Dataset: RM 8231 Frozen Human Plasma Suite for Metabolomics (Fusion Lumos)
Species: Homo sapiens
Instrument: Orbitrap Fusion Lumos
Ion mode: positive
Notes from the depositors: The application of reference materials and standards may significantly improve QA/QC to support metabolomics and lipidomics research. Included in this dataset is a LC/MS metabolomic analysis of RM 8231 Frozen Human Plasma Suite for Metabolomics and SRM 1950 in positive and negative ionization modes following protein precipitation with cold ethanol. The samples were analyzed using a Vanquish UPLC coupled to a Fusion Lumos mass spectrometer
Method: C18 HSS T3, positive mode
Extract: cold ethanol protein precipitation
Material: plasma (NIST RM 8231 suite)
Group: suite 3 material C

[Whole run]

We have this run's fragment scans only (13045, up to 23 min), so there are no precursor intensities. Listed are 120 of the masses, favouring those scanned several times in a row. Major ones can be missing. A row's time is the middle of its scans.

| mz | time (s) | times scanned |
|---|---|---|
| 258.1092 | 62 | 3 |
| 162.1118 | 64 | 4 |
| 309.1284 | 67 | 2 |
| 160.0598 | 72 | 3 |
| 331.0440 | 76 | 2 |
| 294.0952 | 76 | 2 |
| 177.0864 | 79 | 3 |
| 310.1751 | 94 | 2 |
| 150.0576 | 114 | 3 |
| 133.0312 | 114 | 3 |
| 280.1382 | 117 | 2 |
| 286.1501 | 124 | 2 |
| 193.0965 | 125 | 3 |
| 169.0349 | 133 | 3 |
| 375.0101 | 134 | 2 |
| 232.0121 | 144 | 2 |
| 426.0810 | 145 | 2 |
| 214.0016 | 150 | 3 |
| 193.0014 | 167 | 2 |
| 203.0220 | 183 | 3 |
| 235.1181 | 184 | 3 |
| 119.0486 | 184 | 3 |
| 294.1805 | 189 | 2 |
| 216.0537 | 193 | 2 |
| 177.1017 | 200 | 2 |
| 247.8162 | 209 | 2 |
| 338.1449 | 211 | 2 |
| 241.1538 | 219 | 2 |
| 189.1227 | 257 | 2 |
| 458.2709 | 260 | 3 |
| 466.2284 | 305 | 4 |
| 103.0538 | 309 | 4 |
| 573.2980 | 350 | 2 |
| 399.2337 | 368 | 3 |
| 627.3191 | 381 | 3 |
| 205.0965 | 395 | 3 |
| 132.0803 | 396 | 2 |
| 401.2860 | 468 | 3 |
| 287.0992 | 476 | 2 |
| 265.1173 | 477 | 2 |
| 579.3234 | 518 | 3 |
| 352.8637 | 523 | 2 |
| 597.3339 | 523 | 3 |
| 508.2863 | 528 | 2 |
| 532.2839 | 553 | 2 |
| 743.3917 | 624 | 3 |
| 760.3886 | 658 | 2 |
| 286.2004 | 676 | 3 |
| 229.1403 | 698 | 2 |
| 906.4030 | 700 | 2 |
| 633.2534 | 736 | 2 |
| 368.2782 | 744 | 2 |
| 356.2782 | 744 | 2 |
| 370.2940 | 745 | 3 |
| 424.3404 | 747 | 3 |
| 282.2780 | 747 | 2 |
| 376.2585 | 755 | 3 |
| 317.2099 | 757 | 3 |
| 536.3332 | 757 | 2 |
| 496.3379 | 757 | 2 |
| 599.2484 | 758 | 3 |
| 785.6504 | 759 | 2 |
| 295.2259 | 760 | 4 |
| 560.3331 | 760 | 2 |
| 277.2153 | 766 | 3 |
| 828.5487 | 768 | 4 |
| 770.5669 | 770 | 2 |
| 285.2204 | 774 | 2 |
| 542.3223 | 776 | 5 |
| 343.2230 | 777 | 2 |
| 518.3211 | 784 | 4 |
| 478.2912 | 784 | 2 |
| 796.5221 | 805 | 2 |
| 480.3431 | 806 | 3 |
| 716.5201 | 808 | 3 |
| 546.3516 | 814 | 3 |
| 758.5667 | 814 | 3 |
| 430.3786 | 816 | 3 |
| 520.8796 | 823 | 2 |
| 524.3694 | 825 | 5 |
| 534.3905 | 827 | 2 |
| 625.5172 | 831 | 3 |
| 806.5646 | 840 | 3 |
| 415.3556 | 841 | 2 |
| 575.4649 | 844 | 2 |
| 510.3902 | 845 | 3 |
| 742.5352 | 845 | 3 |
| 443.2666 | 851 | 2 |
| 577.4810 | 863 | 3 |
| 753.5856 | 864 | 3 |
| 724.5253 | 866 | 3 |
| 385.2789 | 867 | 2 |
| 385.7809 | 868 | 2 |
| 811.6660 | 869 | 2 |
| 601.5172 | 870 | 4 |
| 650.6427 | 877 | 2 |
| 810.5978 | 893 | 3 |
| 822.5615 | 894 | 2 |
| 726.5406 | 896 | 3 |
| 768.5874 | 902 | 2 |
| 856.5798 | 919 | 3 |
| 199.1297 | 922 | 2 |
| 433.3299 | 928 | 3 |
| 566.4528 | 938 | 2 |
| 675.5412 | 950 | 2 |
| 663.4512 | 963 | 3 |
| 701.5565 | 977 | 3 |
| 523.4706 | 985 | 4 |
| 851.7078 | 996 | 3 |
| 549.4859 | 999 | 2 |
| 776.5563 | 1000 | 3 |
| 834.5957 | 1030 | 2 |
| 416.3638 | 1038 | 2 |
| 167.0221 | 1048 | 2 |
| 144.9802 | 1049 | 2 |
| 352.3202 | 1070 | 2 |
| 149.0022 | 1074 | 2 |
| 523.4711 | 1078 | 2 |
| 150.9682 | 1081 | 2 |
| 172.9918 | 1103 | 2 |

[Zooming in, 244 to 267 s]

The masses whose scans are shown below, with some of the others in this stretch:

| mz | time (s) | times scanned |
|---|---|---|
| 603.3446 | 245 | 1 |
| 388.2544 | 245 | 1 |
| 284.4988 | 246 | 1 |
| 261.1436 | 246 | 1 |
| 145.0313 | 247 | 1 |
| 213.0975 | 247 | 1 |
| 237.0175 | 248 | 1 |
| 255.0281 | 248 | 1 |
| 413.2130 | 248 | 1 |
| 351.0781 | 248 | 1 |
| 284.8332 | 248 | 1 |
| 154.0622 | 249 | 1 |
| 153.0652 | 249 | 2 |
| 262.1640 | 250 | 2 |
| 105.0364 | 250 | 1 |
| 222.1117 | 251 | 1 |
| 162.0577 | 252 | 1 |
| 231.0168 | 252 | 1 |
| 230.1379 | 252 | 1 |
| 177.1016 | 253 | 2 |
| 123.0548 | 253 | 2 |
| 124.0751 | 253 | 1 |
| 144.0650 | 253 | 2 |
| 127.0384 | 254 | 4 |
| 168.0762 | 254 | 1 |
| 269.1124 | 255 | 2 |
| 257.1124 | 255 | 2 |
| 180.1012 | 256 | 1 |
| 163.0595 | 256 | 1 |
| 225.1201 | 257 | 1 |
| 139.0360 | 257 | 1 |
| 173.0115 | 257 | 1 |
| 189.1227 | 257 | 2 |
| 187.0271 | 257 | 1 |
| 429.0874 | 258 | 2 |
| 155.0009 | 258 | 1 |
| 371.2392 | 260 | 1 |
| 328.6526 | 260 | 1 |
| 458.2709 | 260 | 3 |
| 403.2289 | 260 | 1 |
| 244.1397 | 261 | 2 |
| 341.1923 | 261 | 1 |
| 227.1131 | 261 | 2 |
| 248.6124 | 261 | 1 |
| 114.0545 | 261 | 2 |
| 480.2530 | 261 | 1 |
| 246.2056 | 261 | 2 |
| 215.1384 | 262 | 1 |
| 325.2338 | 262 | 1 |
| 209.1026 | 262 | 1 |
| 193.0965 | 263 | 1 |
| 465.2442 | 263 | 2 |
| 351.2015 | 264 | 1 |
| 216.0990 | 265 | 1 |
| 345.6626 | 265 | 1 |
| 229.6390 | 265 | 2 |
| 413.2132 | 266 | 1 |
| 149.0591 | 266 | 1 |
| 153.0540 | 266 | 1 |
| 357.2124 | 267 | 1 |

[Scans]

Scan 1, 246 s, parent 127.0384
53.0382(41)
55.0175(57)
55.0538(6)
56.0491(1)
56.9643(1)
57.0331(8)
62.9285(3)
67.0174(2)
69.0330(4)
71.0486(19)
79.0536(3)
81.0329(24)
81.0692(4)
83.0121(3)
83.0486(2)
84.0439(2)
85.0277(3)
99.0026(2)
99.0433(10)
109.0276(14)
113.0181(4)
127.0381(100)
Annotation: Ion formula C6H7O3+; adduct and structure open.
Annotated peaks: m/z 53.0382 C4H5+ (C2H2O3 lost) | m/z 55.0175 C3H3O+ (C3H4O2 lost) | m/z 55.0538 C4H7+ (C2O3 lost) | m/z 57.0331 C3H5O+ (C3H2O2 lost) | m/z 69.0330 C4H5O+ (C2H2O2 lost) | m/z 71.0486 C4H7O+ (C2O2 lost) | m/z 81.0329 C5H5O+ (CH2O2 lost) | m/z 83.0121 C4H3O2+ (C2H4O lost) | m/z 85.0277 C4H5O2+ (C2H2O lost) | m/z 99.0433 C5H7O2+ (CO lost) | m/z 109.0276 C6H5O2+ (H2O lost) | m/z 127.0381 C6H7O3+ precursor

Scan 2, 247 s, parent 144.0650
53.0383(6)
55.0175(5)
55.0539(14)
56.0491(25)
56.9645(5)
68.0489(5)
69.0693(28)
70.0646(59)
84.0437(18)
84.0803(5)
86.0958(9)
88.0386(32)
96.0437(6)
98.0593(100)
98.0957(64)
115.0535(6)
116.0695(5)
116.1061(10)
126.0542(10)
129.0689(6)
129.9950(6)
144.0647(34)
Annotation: Ion formula C6H10NO3+; adduct and structure open.
Annotated peaks: m/z 53.0383 C4H5+ (C2H5NO3 lost) | m/z 55.0175 C3H3O+ (C3H7NO2 lost) | m/z 55.0539 C4H7+ (C2H3NO3 lost) | m/z 56.0491 C3H6N+ (C3H4O3 lost) | m/z 68.0489 C4H6N+ (C2H4O3 lost) | m/z 69.0693 C5H9+ (CHNO3 lost) | m/z 70.0646 C4H8N+ (C2H2O3 lost) | m/z 84.0437 C4H6NO+ (C2H4O2 lost) | m/z 88.0386 C3H6NO2+ (C3H4O lost) | m/z 96.0437 C5H6NO+ (CH4O2 lost) | m/z 98.0593 C5H8NO+ (CH2O2 lost) | m/z 116.0695 C5H10NO2+ (CO lost) | m/z 126.0542 C6H8NO2+ (H2O lost) | m/z 144.0647 C6H10NO3+ precursor

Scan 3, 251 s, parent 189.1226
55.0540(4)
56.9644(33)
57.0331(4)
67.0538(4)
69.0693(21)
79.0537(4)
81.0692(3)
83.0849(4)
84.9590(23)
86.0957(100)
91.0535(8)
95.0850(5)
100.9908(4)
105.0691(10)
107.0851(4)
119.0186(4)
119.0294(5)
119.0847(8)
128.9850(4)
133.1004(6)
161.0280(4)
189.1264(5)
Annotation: Ion C8H17N2O3+, likely [M+H]+ of C8H16N2O3; structure open.
Annotated peaks: m/z 55.0540 C4H7+ | m/z 67.0538 C5H7+ | m/z 69.0693 C5H9+ | m/z 86.0957 C5H12N+ | m/z 91.0535 C7H7+ | m/z 95.0850 C7H11+ (CH6N2O3 lost)

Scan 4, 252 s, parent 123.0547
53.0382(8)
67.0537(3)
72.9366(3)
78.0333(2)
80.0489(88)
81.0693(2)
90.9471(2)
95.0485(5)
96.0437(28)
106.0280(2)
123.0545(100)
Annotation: C6H6N2O, seen as [M+H]+. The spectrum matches Nicotinamide, NC(=O)c1cccnc1 (MSI level 2). Ambiguous: Isonicotinamide (NC(=O)c1ccncc1) fits too.
Annotated peaks: m/z 53.0382 C4H5+ (C2H2N2O lost) | m/z 78.0333 C5H4N+ (CH3NO lost) | m/z 80.0489 C5H6N+ (HNCO lost) | m/z 96.0437 C5H6NO+ (HCN lost) | m/z 106.0280 C6H4NO+ (NH3 lost) | m/z 123.0545 C6H7N2O+ precursor

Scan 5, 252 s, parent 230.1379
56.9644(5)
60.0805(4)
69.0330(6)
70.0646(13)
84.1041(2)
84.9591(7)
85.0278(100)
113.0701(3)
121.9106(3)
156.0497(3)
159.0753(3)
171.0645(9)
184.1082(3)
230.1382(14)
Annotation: acylcarnitine; CAR 4:1; C11H19NO4; [M+H]+.
Annotated peaks: m/z 60.0805 C3H10N+ | m/z 69.0330 C4H5O+ | m/z 70.0646 C4H8N+ | m/z 85.0278 C4H5O2+ | m/z 171.0645 C8H11O4+ (C3H9N lost) | m/z 230.1382 C11H20NO4+ precursor

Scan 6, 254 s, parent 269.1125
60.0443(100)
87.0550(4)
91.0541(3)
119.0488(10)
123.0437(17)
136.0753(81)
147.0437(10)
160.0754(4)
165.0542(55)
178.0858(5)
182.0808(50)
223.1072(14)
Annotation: Neutral formula C12H16N2O5 ([M+H]+); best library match Ser-Tyr, SMILES NC(CO)C(=O)NC(Cc1ccc(O)cc1)C(=O)O. Isomers are not excluded.
Annotated peaks: m/z 60.0443 C2H6NO+ | m/z 87.0550 C3H7N2O+ | m/z 119.0488 C8H7O+ | m/z 123.0437 C7H7O2+ | m/z 136.0753 C8H10NO+ tyrosine immonium | m/z 147.0437 C9H7O2+ | m/z 160.0754 C10H10NO+ | m/z 165.0542 C9H9O3+ (*C(Cc1ccc(O)cc1)C(=O)O) | m/z 178.0858 C10H12NO2+ (C2H5NO3 lost) | m/z 182.0808 C9H12NO3+ (*NC(Cc1ccc(O)cc1)C(=O)O) | m/z 223.1072 C11H15N2O3+ (CH2O2 lost)

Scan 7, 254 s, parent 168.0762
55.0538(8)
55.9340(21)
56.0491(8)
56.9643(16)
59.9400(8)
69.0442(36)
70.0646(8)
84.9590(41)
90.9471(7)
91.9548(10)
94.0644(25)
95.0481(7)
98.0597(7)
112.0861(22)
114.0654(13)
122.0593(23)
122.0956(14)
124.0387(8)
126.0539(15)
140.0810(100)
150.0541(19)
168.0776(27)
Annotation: Ion formula probably C7H10N3O2+. This scan alone may not settle the call.
Annotated peaks: m/z 55.0538 C4H7+ | m/z 56.0491 C3H6N+ | m/z 69.0442 C3H5N2+ (C4H5NO2 lost) | m/z 70.0646 C4H8N+ (C3H2N2O2 lost) | m/z 94.0644 C6H8N+ (CH2N2O2 lost) | m/z 95.0481 C6H7O+ (CH3N3O lost) | m/z 98.0597 C5H8NO+ (C2H2N2O lost) | m/z 112.0861 C5H10N3+ (C2O2 lost) | m/z 114.0654 C4H8N3O+ (C3H2O lost) | m/z 124.0387 C6H6NO2+ (CH4N2 lost) | m/z 126.0539 C6H8NO2+ (CH2N2 lost) | m/z 140.0810 C6H10N3O+ (CO lost) | m/z 168.0776 C7H10N3O2+ precursor

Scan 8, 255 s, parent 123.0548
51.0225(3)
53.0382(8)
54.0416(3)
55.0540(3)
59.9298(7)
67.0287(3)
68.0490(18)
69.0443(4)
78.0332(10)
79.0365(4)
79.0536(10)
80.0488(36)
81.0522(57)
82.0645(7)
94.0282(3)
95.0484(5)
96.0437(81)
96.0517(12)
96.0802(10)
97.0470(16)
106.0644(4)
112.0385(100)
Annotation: Ion C6H7N2O+, likely [M+H]+ of C6H6N2O; structure open. Some main peaks are unassigned, so the spectrum may be mixed.

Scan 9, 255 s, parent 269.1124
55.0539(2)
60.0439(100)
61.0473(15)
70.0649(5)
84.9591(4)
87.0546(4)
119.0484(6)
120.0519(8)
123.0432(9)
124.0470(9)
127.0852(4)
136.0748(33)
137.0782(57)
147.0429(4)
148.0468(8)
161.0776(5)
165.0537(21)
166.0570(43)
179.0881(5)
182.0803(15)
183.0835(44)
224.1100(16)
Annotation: [M+H]+ of C12H16N2O5; a weak lead is Ser-Tyr, NC(CO)C(=O)NC(Cc1ccc(O)cc1)C(=O)O or something close to it.
Annotated peaks: m/z 60.0439 C2H6NO+ | m/z 70.0649 C4H8N+ | m/z 119.0484 C8H7O+ | m/z 123.0432 C7H7O2+ | m/z 136.0748 C8H10NO+ | m/z 147.0429 C9H7O2+ | m/z 165.0537 C9H9O3+ | m/z 182.0803 C9H12NO3+ (C3H5NO2 lost)

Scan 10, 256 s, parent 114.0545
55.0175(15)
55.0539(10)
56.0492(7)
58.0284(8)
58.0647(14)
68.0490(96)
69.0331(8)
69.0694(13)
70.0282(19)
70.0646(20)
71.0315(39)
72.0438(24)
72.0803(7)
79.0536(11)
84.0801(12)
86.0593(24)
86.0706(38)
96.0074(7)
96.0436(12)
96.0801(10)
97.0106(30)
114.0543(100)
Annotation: Ion C5H8NO2+, likely [M+H]+ of C5H7NO2; structure open.
Annotated peaks: m/z 55.0175 C3H3O+ (C2H5NO lost) | m/z 55.0539 C4H7+ (CHNO2 lost) | m/z 56.0492 C3H6N+ (C2H2O2 lost) | m/z 58.0284 C2H4NO+ (C3H4O lost) | m/z 58.0647 C3H8N+ (C2O2 lost) | m/z 68.0490 C4H6N+ (CH2O2 lost) | m/z 69.0331 C4H5O+ (CH3NO lost) | m/z 70.0282 C3H4NO+ (C2H4O lost) | m/z 70.0646 C4H8N+ (CO2 lost) | m/z 72.0438 C3H6NO+ (C2H2O lost) | m/z 86.0593 C4H8NO+ (CO lost) | m/z 96.0436 C5H6NO+ (H2O lost) | m/z 114.0543 C5H8NO2+ precursor

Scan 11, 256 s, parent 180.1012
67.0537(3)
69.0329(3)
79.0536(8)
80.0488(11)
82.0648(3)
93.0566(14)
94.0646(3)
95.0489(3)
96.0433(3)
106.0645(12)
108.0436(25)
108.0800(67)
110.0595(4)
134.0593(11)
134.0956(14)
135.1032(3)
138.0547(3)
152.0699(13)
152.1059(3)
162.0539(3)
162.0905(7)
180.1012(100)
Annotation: Ion C10H14NO2+, likely [M+H]+ of C10H13NO2; structure open.
Annotated peaks: m/z 67.0537 C5H7+ | m/z 69.0329 C4H5O+ | m/z 79.0536 C6H7+ | m/z 80.0488 C5H6N+ | m/z 93.0566 C6H7N+• | m/z 94.0646 C6H8N+ (C4H6O2 lost) | m/z 106.0645 C7H8N+ (C3H6O2 lost) | m/z 108.0436 C6H6NO+ (C4H8O lost) | m/z 108.0800 C7H10N+ (C3H4O2 lost) | m/z 110.0595 C6H8NO+ (C4H6O lost) | m/z 134.0593 C8H8NO+ (C2H6O lost) | m/z 134.0956 C9H12N+ (CH2O2 lost) | m/z 138.0547 C7H8NO2+ (C3H6 lost) | m/z 152.0699 C8H10NO2+ (C2H4 lost) | m/z 152.1059 C9H14NO+ (CO lost) | m/z 162.0905 C10H12NO+ (H2O lost) | m/z 180.1012 C10H14NO2+ precursor

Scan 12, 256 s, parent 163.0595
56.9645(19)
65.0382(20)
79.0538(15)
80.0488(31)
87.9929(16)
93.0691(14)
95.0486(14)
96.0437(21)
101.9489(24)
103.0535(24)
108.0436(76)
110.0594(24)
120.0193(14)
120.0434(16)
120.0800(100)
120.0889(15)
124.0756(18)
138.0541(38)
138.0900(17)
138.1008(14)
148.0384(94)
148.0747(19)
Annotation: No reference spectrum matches. No confident formula. Fragments with one fitting formula: 110.0594 C6H8NO+, 108.0436 C6H6NO+, 96.0437 C5H6NO+, 95.0486 C6H7O+, 93.0691 C7H9+, 80.0488 C5H6N+.

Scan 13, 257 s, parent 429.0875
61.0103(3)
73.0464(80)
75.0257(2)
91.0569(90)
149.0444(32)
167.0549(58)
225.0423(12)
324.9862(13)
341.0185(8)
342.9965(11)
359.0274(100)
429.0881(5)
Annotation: Likely siloxane background ion.

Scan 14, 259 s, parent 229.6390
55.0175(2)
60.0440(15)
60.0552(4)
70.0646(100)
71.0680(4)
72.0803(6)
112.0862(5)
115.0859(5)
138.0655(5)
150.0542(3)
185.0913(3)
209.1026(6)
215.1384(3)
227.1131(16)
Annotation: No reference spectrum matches. No confident formula.

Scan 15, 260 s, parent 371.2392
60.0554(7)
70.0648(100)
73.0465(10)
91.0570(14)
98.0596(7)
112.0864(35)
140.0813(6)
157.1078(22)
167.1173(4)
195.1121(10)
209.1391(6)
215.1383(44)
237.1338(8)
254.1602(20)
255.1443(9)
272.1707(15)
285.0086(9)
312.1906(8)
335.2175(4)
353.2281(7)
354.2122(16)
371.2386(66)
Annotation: Ion C16H31N6O4+, likely [M+H]+ of C16H30N6O4; structure open.
Structure candidates for C16H30N6O4 [M+H]+, most likely first: 47% Arg-Pro-Val, CC(C)C(NC(=O)C1CCCN1C(=O)C(N)CCCN=C(N)N)C(=O)O | 53% something else
Annotated peaks: m/z 70.0648 C4H8N+ | m/z 98.0596 C5H8NO+ | m/z 112.0864 C5H10N3+ | m/z 140.0813 C6H10N3O+ | m/z 157.1078 C6H13N4O+ | m/z 167.1173 C9H15N2O+ | m/z 195.1121 C10H15N2O2+ | m/z 209.1391 C10H17N4O+ | m/z 215.1383 C10H19N2O3+ | m/z 237.1338 C11H17N4O2+ | m/z 254.1602 C11H20N5O2+ | m/z 255.1443 C11H19N4O3+ | m/z 272.1707 C11H22N5O3+ (C5H9NO lost) | m/z 312.1906 C15H26N3O4+ (CH5N3 lost) | m/z 335.2175 C16H27N6O2+ (2 H2O lost) | m/z 353.2281 C16H29N6O3+ (H2O lost) | m/z 354.2122 C16H28N5O4+ (NH3 lost) | m/z 371.2386 C16H31N6O4+ precursor

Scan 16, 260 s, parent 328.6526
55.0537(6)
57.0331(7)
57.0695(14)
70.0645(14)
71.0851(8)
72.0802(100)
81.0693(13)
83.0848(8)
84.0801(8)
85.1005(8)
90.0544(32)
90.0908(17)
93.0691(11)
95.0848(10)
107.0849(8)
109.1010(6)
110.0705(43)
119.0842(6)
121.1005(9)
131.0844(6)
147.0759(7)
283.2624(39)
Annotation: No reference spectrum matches. No confident formula. Fragments with one fitting formula: 121.1005 C9H13+, 110.0705 C5H8N3+, 107.0849 C8H11+, 95.0848 C7H11+, 93.0691 C7H9+, 90.0908 C4H12NO+, 90.0544 C3H8NO2+, 85.1005 C6H13+, 84.0801 C5H10N+, 83.0848 C6H11+, 81.0693 C6H9+, 72.0802 C4H10N+, 71.0851 C5H11+, 70.0645 C4H8N+, 57.0695 C4H9+, 57.0331 C3H5O+, 55.0537 C4H7+. Often a marker: 110.0705 (histidine immonium); isomers are possible.

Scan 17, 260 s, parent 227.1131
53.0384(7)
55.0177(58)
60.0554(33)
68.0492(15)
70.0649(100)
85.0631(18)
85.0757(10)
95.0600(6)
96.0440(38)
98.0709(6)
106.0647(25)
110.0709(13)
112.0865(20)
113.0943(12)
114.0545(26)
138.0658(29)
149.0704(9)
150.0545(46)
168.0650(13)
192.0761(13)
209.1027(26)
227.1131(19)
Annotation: Ion formula C9H15N4O3+; adduct and structure open. May be an in-source fragment.
Annotated peaks: m/z 53.0384 C4H5+ | m/z 55.0177 C3H3O+ | m/z 68.0492 C4H6N+ | m/z 70.0649 C4H8N+ | m/z 85.0757 C4H9N2+ | m/z 95.0600 C5H7N2+ | m/z 96.0440 C5H6NO+ | m/z 98.0709 C4H8N3+ | m/z 106.0647 C7H8N+ | m/z 110.0709 C5H8N3+ | m/z 112.0865 C5H10N3+ | m/z 114.0545 C5H8NO2+ | m/z 138.0658 C6H8N3O+ (C3H7NO2 lost) | m/z 149.0704 C8H9N2O+ (CH6N2O2 lost) | m/z 150.0545 C8H8NO2+ (CH7N3O lost) | m/z 168.0650 C8H10NO3+ (CH5N3 lost) | m/z 192.0761 C9H10N3O2+ (H2O + NH3 lost) | m/z 209.1027 C9H13N4O2+ (H2O lost) | m/z 227.1131 C9H15N4O3+ precursor

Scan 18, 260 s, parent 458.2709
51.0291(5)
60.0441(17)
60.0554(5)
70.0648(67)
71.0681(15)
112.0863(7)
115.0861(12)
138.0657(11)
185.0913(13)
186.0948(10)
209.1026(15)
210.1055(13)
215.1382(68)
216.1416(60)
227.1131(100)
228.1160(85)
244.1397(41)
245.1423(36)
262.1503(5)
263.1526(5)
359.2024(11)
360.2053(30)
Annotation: Ion C19H36N7O6+, likely [M+H]+ of C19H35N7O6; structure open.
Structure candidates for C19H35N7O6 [M+H]+, most likely first: 21% CC(C)C(NC(=O)C1CCCN1C(=O)C(CCCNC(=N)N)NC(=O)C(N)CO)C(=O)O (in silico) | 79% something else
Annotated peaks: m/z 60.0441 C2H6NO+ | m/z 70.0648 C4H8N+ | m/z 112.0863 C5H10N3+ | m/z 115.0861 C5H11N2O+ | m/z 138.0657 C6H8N3O+ | m/z 185.0913 C8H13N2O3+ | m/z 209.1026 C9H13N4O2+ | m/z 215.1382 C10H19N2O3+ | m/z 227.1131 C9H15N4O3+ | m/z 244.1397 C9H18N5O3+

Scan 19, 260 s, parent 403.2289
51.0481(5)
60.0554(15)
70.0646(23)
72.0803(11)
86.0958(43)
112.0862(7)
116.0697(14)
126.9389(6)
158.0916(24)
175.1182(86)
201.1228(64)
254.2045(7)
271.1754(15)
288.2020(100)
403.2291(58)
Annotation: [M+H]+ of C16H30N6O6; a weak lead is aspartylleucylarginine, CC(C)CC(NC(=O)C(N)CC(=O)O)C(=O)NC(CCCN=C(N)N)C(=O)O or something close to it. Likely class: Polypeptides.
Structure candidates for C16H30N6O6 [M+H]+, most likely first: 29% aspartylleucylarginine, CC(C)CC(NC(=O)C(N)CC(=O)O)C(=O)NC(CCCN=C(N)N)C(=O)O | 10% Asp-Ile-Arg, CCC(C)C(NC(=O)C(N)CC(=O)O)C(=O)NC(CCCN=C(N)N)C(=O)O | 61% something else
Annotated peaks: m/z 70.0646 C4H8N+ | m/z 72.0803 C4H10N+ | m/z 86.0958 C5H12N+ | m/z 112.0862 C5H10N3+ | m/z 116.0697 C5H10NO2+ | m/z 158.0916 C6H12N3O2+ | m/z 175.1182 C6H15N4O2+ | m/z 201.1228 C9H17N2O3+ | m/z 271.1754 C12H23N4O3+ | m/z 288.2020 C12H26N5O3+ | m/z 403.2291 C16H31N6O6+ precursor

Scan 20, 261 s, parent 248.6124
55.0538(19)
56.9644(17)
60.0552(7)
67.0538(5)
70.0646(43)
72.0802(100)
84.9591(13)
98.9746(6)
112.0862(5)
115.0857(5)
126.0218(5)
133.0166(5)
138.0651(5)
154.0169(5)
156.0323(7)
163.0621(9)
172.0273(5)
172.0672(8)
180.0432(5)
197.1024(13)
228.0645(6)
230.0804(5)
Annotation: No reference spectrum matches. No confident formula.

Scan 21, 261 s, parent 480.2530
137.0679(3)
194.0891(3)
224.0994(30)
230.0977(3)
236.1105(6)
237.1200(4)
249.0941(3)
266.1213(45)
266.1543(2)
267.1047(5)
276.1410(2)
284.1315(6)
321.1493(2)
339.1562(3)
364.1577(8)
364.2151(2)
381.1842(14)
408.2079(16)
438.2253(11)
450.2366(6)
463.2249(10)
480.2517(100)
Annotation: Comes out with scan 18, and the two masses fit one molecule, C19H35N7O6, as [M+H]+ there and [M+Na]+ here. That would make the ion C19H35N7NaO6+.
Structure candidates for C19H35N7O6 [M+Na]+, most likely first: 18% CC(C)C(NC(=O)C1CCCN1C(=O)C(CCCNC(=N)N)NC(=O)C(N)CO)C(=O)O (in silico) | 82% something else
Annotated peaks: m/z 137.0679 C5H10N2NaO+ | m/z 194.0891 C7H13N3NaO2+ | m/z 224.0994 C8H15N3NaO3+ | m/z 237.1200 C10H18N2NaO3+ | m/z 249.0941 C9H14N4NaO3+ | m/z 266.1213 C9H17N5NaO3+ | m/z 267.1047 C9H16N4NaO4+ | m/z 276.1410 C11H19N5NaO2+ | m/z 284.1315 C9H19N5NaO4+ | m/z 321.1493 C10H21N6O6+ | m/z 364.1577 C14H23N5NaO5+ | m/z 364.2151 C12H31N5NaO6+ | m/z 463.2249 C19H32N6NaO6+ (NH3 lost) | m/z 480.2517 C19H35N7NaO6+ precursor

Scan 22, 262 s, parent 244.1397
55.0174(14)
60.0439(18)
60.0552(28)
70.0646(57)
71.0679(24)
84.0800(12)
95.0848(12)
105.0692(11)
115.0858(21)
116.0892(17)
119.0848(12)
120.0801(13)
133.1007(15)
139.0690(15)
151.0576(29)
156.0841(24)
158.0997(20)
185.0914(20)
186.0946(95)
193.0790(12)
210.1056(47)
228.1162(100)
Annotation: Ion formula C9H18N5O3+; adduct and structure open. This scan alone may not settle the call. Some main peaks are unassigned, so the spectrum may be mixed.

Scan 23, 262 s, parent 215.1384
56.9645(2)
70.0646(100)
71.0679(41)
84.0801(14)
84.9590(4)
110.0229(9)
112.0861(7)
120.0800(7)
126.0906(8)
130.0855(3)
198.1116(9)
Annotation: Ion formula C10H19N2O3+; adduct and structure open. May be an in-source fragment.
Annotated peaks: m/z 70.0646 C4H8N+ | m/z 84.0801 C5H10N+ | m/z 110.0229 C5H4NO2+ | m/z 120.0800 C8H10N+ | m/z 126.0906 C7H12NO+ (C3H7NO2 lost) | m/z 198.1116 C10H16NO3+ (NH3 lost)

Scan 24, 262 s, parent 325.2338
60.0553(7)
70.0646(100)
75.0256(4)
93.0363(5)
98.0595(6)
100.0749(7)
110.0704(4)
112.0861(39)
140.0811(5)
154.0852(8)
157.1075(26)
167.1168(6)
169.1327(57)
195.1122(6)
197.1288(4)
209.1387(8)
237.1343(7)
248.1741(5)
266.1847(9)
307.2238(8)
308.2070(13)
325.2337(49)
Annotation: Ion C15H29N6O2+, likely [M+H]+ of C15H28N6O2; structure open.
Structure candidates for C15H28N6O2 [M+H]+, most likely first: 14% NC(N)=NCCCC(N)C(=O)N1CCCC1C(=O)N1CCCC1 (in silico) | 86% something else
Annotated peaks: m/z 70.0646 C4H8N+ | m/z 98.0595 C5H8NO+ | m/z 100.0749 C5H10NO+ | m/z 110.0704 C5H8N3+ | m/z 112.0861 C5H10N3+ | m/z 140.0811 C6H10N3O+ | m/z 154.0852 C8H12NO2+ | m/z 157.1075 C6H13N4O+ | m/z 167.1168 C9H15N2O+ | m/z 169.1327 C9H17N2O+ | m/z 195.1122 C10H15N2O2+ | m/z 209.1387 C10H17N4O+ | m/z 248.1741 C14H22N3O+ (CH7N3O lost) | m/z 266.1847 C14H24N3O2+ (CH5N3 lost) | m/z 308.2070 C15H26N5O2+ (NH3 lost) | m/z 325.2337 C15H29N6O2+ precursor

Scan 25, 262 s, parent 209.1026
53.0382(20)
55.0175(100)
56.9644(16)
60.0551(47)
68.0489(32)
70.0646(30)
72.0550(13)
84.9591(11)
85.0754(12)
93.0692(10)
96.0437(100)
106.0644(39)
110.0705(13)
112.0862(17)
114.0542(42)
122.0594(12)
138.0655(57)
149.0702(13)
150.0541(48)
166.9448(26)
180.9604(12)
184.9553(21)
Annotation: Ion formula probably C9H13N4O2+.
Annotated peaks: m/z 53.0382 C4H5+ | m/z 55.0175 C3H3O+ | m/z 68.0489 C4H6N+ | m/z 70.0646 C4H8N+ | m/z 85.0754 C4H9N2+ | m/z 93.0692 C7H9+ | m/z 96.0437 C5H6NO+ | m/z 106.0644 C7H8N+ | m/z 110.0705 C5H8N3+ (C4H5NO2 lost) | m/z 112.0862 C5H10N3+ (C4H3NO2 lost) | m/z 114.0542 C5H8NO2+ (C4H5N3 lost) | m/z 122.0594 C7H8NO+ (C2H5N3O lost) | m/z 138.0655 C6H8N3O+ (C3H5NO lost) | m/z 149.0702 C8H9N2O+ (CH4N2O lost) | m/z 150.0541 C8H8NO2+ (CH5N3 lost)

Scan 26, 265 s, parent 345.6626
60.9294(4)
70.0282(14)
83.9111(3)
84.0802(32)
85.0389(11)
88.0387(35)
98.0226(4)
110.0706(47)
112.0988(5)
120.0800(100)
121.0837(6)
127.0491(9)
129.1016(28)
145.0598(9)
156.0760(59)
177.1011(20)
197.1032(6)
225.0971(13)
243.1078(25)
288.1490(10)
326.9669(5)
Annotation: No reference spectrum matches. No confident formula. Fragments with one fitting formula: 145.0598 C5H9N2O3+, 129.1016 C6H13N2O+, 127.0491 C5H7N2O2+, 120.0800 C8H10N+, 110.0706 C5H8N3+, 88.0387 C3H6NO2+, 85.0389 C3H5N2O+, 84.0802 C5H10N+, 70.0282 C3H4NO+. Often a marker: 120.0800 (phenylalanine immonium), 110.0706 (histidine immonium), 84.0802 (lysine or pipecolate immonium); isomers are possible.

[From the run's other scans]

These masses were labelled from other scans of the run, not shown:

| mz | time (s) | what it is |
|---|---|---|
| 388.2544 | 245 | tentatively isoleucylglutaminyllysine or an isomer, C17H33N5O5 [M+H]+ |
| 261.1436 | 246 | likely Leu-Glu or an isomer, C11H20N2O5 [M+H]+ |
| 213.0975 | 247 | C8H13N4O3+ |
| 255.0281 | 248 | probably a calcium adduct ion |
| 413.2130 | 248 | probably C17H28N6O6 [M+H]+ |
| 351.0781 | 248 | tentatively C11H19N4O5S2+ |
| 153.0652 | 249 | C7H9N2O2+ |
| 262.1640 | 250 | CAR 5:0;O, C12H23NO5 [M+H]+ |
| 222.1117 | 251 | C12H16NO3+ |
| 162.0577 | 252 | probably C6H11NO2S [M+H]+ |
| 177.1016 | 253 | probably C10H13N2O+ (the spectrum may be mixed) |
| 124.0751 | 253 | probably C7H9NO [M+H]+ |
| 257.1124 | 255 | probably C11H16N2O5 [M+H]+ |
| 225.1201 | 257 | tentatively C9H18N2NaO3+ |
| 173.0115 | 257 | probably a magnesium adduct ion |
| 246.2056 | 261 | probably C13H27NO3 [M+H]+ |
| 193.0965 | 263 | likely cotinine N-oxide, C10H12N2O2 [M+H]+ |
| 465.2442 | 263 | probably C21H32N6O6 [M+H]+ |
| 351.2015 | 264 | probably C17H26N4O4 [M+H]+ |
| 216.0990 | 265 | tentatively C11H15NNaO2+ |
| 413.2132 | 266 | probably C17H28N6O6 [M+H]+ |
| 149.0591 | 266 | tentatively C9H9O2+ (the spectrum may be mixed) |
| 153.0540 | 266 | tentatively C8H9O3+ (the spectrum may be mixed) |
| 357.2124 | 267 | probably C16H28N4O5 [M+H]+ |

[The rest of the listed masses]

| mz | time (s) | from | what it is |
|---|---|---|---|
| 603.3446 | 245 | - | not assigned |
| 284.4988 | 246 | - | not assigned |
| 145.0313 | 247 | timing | probably [M+H-NH3]+ of the molecule that gives 162.0577 (C6H11NO2S) |
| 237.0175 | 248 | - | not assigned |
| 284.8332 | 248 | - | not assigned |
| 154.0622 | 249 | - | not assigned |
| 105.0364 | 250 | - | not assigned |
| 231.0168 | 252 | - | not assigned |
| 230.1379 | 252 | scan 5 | CAR 4:1, C11H19NO4 [M+H]+ |
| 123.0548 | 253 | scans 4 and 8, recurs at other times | putatively Nicotinamide or an isomer, C6H6N2O [M+H]+ (perhaps background, or a peak's tail) |
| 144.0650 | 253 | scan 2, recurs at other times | C6H10NO3+ (perhaps background, or a peak's tail) |
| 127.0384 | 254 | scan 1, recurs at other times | C6H7O3+ (perhaps background, or a peak's tail) |
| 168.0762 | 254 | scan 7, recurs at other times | tentatively C7H10N3O2+ (perhaps background, or a peak's tail) |
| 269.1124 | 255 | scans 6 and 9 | putatively Ser-Tyr, C12H16N2O5 [M+H]+ |
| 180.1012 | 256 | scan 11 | probably C10H13NO2 [M+H]+ |
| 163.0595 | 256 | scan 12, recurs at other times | not assigned (perhaps background, or a peak's tail) |
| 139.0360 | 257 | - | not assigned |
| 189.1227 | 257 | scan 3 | probably C8H16N2O3 [M+H]+ |
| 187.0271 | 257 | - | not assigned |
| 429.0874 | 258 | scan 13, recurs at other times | probably a siloxane background ion (perhaps background, or a peak's tail) |
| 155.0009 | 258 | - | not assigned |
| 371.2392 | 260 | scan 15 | probably C16H30N6O4 [M+H]+ |
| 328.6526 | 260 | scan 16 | not assigned |
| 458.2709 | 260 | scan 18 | probably C19H35N7O6 [M+H]+ |
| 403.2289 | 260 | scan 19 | tentatively aspartylleucylarginine or an isomer, C16H30N6O6 [M+H]+ |
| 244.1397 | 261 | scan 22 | probably C9H18N5O3+ (the spectrum may be mixed) |
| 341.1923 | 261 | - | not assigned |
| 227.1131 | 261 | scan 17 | C9H15N4O3+ |
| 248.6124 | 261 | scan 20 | not assigned |
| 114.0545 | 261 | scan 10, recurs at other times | probably C5H7NO2 [M+H]+ (perhaps background, or a peak's tail) |
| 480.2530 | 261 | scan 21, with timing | probably [M+Na]+ of the molecule that gives 458.2709 (C19H35N7O6) |
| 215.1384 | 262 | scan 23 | C10H19N2O3+ |
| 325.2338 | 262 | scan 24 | probably C15H28N6O2 [M+H]+ |
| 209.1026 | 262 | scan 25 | tentatively C9H13N4O2+ |
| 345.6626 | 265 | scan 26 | not assigned |
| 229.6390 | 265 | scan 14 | not assigned |

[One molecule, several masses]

- At 252 s, 2 masses probably come from one molecule, C6H11NO2S: 162.0577 [M+H]+ and 145.0313 [M+H-NH3]+.
- At 260 s, 2 masses probably come from one molecule, C19H35N7O6: 458.2709 [M+H]+ and 480.2530 [M+Na]+.